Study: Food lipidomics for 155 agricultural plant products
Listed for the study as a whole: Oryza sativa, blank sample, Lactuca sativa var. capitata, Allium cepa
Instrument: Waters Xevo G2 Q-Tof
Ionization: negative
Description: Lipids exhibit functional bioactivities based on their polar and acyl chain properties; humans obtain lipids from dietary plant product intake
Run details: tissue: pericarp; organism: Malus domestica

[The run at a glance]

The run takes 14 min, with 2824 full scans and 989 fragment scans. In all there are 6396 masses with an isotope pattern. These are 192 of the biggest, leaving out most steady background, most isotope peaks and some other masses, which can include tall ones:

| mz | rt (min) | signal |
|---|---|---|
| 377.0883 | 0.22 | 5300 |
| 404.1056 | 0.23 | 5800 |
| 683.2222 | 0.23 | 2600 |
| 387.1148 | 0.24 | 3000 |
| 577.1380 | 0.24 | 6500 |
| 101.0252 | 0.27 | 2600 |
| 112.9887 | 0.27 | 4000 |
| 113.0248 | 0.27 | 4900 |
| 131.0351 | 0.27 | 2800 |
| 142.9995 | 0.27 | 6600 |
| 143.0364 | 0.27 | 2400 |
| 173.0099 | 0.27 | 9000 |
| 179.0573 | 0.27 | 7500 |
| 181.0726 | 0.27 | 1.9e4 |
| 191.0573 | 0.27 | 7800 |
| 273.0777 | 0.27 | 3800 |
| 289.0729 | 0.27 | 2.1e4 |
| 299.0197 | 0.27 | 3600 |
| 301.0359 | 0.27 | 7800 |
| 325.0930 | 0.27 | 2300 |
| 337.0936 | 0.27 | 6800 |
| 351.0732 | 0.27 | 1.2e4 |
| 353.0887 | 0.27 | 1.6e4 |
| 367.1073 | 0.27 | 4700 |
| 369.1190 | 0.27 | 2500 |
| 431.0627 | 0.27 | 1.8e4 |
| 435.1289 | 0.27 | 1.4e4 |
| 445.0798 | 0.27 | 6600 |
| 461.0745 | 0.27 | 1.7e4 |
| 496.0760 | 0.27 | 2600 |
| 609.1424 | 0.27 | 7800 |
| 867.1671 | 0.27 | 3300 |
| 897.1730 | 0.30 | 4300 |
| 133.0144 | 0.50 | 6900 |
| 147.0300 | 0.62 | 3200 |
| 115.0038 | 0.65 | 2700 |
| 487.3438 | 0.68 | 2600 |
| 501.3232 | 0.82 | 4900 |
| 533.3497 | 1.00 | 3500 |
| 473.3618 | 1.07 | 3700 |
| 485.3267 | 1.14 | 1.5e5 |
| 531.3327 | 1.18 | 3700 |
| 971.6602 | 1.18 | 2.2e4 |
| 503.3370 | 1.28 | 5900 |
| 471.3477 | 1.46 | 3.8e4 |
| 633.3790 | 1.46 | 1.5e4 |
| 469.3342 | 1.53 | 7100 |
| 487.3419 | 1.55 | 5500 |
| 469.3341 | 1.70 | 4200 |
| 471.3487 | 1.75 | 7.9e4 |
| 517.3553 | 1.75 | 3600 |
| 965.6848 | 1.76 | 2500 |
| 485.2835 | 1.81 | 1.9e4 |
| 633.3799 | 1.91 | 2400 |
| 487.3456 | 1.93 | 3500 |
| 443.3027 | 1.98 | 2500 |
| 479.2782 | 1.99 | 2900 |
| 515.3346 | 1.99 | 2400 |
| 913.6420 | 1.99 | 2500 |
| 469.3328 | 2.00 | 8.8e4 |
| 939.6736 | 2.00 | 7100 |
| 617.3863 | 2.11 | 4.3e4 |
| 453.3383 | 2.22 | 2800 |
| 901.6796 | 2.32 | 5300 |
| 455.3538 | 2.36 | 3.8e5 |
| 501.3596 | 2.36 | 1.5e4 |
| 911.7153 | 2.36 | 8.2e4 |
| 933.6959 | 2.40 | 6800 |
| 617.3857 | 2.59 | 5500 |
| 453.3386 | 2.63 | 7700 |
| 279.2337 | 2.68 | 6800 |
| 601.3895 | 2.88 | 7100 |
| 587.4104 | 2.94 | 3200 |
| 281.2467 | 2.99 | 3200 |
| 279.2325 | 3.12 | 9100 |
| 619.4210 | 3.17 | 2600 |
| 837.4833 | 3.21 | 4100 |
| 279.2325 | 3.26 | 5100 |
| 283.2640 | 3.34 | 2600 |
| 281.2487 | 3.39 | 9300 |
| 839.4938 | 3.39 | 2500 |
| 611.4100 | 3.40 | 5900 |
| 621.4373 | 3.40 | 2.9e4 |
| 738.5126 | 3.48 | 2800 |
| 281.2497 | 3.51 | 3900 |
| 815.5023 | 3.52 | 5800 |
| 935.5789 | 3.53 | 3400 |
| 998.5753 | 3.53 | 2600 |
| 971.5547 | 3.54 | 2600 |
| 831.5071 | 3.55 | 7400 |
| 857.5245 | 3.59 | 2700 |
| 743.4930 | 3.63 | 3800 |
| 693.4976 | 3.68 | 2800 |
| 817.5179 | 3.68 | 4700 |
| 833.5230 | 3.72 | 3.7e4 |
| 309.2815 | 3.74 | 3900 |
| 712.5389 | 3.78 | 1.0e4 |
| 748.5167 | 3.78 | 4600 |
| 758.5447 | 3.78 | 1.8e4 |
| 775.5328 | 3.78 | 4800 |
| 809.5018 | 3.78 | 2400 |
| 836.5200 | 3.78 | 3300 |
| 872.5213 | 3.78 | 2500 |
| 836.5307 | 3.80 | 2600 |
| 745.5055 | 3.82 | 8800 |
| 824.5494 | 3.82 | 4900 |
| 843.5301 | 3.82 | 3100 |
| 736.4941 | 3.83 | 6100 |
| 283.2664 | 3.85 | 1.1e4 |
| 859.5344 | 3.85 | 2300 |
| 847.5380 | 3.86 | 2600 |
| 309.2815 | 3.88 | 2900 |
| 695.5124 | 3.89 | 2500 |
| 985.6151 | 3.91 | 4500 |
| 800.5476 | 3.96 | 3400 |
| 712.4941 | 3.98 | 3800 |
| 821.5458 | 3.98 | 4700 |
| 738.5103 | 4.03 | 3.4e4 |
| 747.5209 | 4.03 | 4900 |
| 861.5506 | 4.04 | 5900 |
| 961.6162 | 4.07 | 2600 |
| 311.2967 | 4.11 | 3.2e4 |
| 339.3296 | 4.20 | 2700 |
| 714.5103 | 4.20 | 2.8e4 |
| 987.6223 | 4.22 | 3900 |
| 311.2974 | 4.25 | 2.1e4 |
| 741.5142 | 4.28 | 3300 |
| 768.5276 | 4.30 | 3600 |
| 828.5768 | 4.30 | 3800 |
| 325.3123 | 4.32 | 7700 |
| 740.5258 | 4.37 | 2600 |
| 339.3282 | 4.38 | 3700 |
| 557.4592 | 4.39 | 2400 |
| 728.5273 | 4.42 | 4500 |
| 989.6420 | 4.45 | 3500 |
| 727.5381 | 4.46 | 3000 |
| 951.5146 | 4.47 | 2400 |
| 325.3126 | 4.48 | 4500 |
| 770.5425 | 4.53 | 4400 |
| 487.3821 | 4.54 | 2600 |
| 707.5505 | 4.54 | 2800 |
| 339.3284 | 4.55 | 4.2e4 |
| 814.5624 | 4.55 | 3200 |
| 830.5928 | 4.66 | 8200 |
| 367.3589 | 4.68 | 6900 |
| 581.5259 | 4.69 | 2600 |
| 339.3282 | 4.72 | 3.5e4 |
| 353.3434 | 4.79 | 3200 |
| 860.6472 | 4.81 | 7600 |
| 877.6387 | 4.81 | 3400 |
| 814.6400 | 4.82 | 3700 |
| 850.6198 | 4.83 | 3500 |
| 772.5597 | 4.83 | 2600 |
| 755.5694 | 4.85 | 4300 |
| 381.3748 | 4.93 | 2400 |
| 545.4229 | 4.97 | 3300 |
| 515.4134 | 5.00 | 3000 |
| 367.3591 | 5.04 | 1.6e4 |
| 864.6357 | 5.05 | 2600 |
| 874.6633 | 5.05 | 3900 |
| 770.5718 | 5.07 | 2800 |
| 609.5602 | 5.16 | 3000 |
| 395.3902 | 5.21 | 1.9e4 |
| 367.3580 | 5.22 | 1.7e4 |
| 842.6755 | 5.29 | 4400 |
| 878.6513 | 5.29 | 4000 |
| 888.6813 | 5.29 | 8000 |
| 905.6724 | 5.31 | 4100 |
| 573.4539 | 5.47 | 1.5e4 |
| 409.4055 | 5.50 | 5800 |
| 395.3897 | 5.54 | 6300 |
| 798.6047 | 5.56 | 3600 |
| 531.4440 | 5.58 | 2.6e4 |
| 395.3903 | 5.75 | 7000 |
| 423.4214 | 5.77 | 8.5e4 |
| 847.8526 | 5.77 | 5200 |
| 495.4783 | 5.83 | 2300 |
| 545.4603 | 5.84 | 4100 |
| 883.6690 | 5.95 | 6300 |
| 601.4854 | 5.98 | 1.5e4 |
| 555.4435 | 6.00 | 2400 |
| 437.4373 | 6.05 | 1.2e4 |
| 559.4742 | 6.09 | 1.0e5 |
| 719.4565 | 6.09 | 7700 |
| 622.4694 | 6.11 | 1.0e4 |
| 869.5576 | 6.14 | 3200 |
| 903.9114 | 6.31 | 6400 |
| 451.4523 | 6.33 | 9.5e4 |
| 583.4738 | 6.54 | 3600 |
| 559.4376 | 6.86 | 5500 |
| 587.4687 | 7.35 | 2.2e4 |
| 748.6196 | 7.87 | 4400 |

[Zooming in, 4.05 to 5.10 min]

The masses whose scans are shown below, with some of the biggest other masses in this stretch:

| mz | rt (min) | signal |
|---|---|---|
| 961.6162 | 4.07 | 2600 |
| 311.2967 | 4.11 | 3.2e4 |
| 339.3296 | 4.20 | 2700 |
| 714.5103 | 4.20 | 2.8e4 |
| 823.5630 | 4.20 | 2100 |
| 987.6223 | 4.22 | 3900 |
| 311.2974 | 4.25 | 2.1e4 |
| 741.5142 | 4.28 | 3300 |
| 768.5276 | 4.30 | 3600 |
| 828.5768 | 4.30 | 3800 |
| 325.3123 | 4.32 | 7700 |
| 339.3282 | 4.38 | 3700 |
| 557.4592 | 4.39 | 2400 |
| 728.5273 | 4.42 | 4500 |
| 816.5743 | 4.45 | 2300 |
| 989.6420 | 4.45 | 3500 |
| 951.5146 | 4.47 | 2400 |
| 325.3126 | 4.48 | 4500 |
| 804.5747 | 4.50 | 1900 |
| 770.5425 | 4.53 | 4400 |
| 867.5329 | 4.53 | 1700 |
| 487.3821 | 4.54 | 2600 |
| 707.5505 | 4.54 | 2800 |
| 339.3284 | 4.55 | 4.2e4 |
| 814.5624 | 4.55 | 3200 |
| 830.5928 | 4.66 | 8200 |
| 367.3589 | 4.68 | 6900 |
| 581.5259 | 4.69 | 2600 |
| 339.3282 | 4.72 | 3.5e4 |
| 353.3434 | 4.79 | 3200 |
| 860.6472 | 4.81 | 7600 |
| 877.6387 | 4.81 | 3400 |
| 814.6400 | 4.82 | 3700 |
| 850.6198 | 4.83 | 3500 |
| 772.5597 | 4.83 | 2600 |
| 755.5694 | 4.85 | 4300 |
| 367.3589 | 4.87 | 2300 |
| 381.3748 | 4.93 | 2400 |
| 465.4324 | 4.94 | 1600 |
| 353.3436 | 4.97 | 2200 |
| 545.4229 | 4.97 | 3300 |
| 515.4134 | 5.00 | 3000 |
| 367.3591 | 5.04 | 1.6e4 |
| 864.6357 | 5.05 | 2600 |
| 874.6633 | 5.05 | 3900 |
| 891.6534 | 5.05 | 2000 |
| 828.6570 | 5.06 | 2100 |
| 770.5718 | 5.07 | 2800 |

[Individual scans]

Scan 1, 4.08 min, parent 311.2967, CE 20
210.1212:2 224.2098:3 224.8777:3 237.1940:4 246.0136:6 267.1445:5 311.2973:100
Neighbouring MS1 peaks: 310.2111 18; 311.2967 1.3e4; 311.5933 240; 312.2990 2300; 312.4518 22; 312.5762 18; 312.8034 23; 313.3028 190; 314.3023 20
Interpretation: The ion is C20H39O2-. This scan alone may not settle the call.

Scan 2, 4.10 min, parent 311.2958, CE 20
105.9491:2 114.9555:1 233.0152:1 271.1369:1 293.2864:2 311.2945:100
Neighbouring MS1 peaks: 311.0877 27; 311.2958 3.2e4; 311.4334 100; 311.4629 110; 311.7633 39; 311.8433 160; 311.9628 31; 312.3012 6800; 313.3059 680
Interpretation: The ion is C20H39O2-.

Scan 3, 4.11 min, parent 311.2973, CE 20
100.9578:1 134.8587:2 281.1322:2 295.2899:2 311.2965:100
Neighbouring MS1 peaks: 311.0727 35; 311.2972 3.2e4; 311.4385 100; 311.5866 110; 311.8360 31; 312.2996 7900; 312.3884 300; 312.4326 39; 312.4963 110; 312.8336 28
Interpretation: The ion is C20H39O2-. This scan alone may not settle the call.

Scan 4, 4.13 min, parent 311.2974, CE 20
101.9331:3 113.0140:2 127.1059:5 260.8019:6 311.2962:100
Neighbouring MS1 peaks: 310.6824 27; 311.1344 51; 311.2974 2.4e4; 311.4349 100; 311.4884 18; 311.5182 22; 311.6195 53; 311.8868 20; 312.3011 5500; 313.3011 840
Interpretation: The ion is C20H39O2-. This scan alone may not settle the call.

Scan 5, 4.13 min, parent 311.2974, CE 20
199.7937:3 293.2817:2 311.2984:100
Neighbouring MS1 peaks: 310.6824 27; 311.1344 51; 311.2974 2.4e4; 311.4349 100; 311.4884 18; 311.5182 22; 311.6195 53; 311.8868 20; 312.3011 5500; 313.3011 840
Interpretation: The ion is C20H39O2-. This scan alone may not settle the call.

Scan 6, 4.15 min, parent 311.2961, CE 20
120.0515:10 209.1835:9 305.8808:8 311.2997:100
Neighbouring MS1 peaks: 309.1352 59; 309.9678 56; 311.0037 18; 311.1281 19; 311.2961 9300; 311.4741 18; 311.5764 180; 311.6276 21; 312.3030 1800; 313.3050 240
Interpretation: Best ion formula, uncertain: C20H39O2-.

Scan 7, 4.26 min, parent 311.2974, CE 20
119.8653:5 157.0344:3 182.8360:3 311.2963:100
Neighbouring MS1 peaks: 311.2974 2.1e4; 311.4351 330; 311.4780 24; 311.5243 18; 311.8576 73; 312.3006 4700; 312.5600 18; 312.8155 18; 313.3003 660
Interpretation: The ion is C20H39O2-. This scan alone may not settle the call.

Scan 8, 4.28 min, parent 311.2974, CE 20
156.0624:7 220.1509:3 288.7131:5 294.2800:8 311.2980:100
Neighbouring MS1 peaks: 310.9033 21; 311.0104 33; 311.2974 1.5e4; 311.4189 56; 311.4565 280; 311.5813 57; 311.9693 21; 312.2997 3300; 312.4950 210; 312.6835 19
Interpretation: Best ion formula, uncertain: C20H39O2-.

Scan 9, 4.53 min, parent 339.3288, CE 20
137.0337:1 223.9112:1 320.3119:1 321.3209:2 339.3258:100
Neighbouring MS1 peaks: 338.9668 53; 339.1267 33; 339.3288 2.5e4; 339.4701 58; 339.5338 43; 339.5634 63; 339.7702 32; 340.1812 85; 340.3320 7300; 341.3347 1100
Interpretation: Best ion formula, uncertain: C22H43O2-.
Chance of each structure for C22H44O2 [M-H]-:
- behenic-acid, CCCCCCCCCCCCCCCCCCCCCC(=O)O, p=34%
- none of these, p=66%
Peak assignments:
- 321.3209: C22H41O-
- 339.3258: C22H43O2- (precursor)

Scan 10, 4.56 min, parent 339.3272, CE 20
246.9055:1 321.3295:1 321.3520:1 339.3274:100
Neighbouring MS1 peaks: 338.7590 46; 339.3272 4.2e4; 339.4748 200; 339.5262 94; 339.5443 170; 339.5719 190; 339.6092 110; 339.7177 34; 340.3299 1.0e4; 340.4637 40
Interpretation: Best ion formula, uncertain: C22H43O2-.

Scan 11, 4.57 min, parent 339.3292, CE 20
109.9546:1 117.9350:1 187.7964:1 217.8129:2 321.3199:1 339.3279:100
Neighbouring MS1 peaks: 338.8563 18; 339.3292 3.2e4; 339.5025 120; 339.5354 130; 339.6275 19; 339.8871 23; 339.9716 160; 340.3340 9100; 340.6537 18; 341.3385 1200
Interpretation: Best ion formula, uncertain: C22H43O2-.

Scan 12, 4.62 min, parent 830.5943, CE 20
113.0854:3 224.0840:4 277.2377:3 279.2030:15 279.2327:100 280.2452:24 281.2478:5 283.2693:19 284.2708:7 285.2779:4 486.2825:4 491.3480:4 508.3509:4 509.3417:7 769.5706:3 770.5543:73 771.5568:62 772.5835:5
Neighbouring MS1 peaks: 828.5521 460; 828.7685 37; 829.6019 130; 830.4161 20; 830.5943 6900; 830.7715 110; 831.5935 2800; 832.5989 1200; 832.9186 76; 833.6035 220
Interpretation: A weak lead: PC 36:2, C44H84NO8P, [M+HCOO]-.
Peak assignments:
- 279.2327: C18H31O2-
- 285.2779: C18H37O2-
- 486.2825: C21H45NO9P-
- 509.3417: C29H50O5P-
- 771.5568: C43H80O9P-
- 772.5835: C43H83NO8P-

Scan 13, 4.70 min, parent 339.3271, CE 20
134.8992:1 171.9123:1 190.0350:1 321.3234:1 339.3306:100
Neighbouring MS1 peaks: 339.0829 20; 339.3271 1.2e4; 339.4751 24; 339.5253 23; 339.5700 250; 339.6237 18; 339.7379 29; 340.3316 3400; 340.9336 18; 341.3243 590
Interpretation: Best ion formula, uncertain: C22H43O2-.

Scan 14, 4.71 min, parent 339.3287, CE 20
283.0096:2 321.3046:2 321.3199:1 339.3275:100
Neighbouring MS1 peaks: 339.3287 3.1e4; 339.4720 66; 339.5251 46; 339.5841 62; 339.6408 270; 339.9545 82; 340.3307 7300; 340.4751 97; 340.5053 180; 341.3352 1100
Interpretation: Best ion formula, uncertain: C22H43O2-.

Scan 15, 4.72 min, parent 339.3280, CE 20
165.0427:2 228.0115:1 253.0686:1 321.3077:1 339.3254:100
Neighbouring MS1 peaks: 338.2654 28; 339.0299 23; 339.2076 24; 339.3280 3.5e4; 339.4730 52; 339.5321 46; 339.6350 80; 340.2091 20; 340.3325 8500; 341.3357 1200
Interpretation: Best ion formula, uncertain: C22H43O2-.

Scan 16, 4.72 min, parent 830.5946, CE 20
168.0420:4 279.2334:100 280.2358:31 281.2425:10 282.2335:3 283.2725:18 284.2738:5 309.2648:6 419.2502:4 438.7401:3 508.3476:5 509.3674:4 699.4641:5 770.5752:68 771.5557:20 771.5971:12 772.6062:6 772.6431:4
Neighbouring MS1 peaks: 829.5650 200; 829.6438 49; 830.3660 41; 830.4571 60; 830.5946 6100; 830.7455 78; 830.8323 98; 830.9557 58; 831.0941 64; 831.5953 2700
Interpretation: A weak lead: PC 36:2, C44H84NO8P, [M+HCOO]-. This scan alone may not settle the call.
Peak assignments:
- 168.0420: C4H11NO4P-
- 279.2334: C18H31O2-
- 699.4641: C38H68O9P-
- 770.5752: C43H81NO8P-
- 771.5557: C43H80O9P-

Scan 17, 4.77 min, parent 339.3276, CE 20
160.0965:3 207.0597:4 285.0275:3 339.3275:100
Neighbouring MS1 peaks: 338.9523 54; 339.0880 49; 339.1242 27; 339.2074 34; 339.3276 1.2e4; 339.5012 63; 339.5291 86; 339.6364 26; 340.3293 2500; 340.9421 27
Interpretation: Best ion formula, uncertain: C22H43O2-.

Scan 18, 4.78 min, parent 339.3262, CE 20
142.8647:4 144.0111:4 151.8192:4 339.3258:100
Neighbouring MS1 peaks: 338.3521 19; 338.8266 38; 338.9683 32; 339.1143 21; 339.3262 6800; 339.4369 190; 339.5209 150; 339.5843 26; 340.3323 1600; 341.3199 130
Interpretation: Best ion formula, uncertain: C22H43O2-.

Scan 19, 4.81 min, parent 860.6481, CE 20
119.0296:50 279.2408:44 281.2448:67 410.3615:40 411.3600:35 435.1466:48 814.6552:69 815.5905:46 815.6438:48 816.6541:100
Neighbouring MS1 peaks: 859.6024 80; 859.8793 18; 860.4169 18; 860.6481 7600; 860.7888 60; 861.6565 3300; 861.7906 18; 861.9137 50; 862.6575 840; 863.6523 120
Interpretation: Best ion formula, uncertain: C47H90NO12-.

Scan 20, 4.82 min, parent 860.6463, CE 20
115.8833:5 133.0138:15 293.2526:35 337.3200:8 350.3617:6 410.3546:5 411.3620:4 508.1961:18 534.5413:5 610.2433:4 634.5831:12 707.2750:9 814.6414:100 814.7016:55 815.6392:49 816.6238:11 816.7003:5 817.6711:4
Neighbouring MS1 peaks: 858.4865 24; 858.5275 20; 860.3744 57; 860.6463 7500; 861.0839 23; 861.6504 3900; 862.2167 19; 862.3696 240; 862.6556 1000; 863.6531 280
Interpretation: The ion is C47H90NO12-.
Peak assignments:
- 133.0138: C4H5O5-
- 293.2526: C19H33O2-
- 411.3620: C29H47O-
- 634.5831: C40H76NO4-
- 814.6414: C46H88NO10-
- 816.6238: C45H86NO11-

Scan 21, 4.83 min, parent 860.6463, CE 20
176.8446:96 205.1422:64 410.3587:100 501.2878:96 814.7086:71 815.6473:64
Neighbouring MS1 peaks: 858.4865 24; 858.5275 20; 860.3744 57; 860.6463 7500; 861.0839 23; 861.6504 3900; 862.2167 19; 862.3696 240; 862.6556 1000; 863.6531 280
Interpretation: Best ion formula, uncertain: C47H90NO12-.
Peak assignments:
- 501.2878: C22H45O12-

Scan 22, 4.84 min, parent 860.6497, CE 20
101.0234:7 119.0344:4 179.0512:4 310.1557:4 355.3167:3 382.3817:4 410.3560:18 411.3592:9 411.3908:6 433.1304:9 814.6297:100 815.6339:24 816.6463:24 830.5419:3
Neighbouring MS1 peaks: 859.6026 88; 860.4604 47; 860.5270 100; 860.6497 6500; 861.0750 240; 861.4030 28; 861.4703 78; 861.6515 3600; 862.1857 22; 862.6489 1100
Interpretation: The ion is C47H90NO12-. Much of the strong signal is not assigned to this ion.

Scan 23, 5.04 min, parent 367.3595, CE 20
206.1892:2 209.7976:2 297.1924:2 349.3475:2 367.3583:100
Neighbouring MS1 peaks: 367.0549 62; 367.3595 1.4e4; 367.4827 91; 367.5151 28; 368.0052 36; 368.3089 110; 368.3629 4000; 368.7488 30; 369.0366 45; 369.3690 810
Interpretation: Best ion formula, uncertain: C24H47O2-.

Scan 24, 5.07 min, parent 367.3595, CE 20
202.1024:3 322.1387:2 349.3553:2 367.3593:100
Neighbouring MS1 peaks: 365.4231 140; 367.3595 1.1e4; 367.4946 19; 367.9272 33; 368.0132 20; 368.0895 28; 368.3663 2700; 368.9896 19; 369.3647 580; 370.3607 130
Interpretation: Best ion formula, uncertain: C24H47O2-.

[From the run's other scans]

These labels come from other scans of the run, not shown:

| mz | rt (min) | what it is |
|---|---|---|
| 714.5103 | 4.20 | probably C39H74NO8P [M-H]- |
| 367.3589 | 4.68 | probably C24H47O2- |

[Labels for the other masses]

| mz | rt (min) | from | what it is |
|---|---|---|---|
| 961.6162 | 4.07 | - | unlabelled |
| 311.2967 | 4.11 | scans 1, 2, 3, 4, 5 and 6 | probably C20H39O2- |
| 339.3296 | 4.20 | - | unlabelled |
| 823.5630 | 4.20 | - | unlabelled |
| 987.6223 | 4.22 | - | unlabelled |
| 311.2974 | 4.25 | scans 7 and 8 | probably C20H39O2- |
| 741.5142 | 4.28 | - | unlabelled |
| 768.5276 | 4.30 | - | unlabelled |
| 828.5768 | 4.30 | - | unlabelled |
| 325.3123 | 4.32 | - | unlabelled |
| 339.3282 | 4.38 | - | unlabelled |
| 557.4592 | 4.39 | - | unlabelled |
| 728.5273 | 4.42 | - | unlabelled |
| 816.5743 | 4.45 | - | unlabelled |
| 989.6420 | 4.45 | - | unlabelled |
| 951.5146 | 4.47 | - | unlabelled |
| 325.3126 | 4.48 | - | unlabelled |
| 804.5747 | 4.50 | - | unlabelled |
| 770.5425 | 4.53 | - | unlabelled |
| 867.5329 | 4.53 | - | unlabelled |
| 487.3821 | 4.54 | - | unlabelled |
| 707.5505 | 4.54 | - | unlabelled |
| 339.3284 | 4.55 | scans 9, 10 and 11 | tentatively C22H43O2- |
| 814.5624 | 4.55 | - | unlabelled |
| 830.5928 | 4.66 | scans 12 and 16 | tentatively PC 36:2, C44H84NO8P [M+HCOO]- |
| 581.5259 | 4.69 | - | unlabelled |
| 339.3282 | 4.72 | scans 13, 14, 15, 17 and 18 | tentatively C22H43O2- |
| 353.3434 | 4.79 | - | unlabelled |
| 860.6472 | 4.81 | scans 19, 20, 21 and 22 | tentatively C47H90NO12-, which with 814.6400, 850.6198 and 877.6387 fits [M+HCOO]- of C46H89NO10 |
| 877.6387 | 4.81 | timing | probably [M+NO3]- of the molecule that gives 860.6472 (tentatively C46H89NO10) |
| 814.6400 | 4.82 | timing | probably [M-H]- of the molecule that gives 860.6472 (tentatively C46H89NO10) |
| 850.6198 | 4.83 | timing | probably [M+Cl]- of the molecule that gives 860.6472 (tentatively C46H89NO10) |
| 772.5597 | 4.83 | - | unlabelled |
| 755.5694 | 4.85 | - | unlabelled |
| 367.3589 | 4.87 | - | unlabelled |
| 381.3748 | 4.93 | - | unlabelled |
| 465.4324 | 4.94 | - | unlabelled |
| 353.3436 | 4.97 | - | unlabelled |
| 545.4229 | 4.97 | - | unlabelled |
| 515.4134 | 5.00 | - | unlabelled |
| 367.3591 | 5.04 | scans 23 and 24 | tentatively C24H47O2- |
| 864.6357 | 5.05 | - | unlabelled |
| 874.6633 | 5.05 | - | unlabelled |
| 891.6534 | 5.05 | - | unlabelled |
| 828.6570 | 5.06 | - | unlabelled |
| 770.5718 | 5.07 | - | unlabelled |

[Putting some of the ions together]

- At 4.81 min, 4 masses probably come from one molecule, C46H89NO10: 860.6472 [M+HCOO]-, 814.6400 [M-H]-, 850.6198 [M+Cl]- and 877.6387 [M+NO3]-.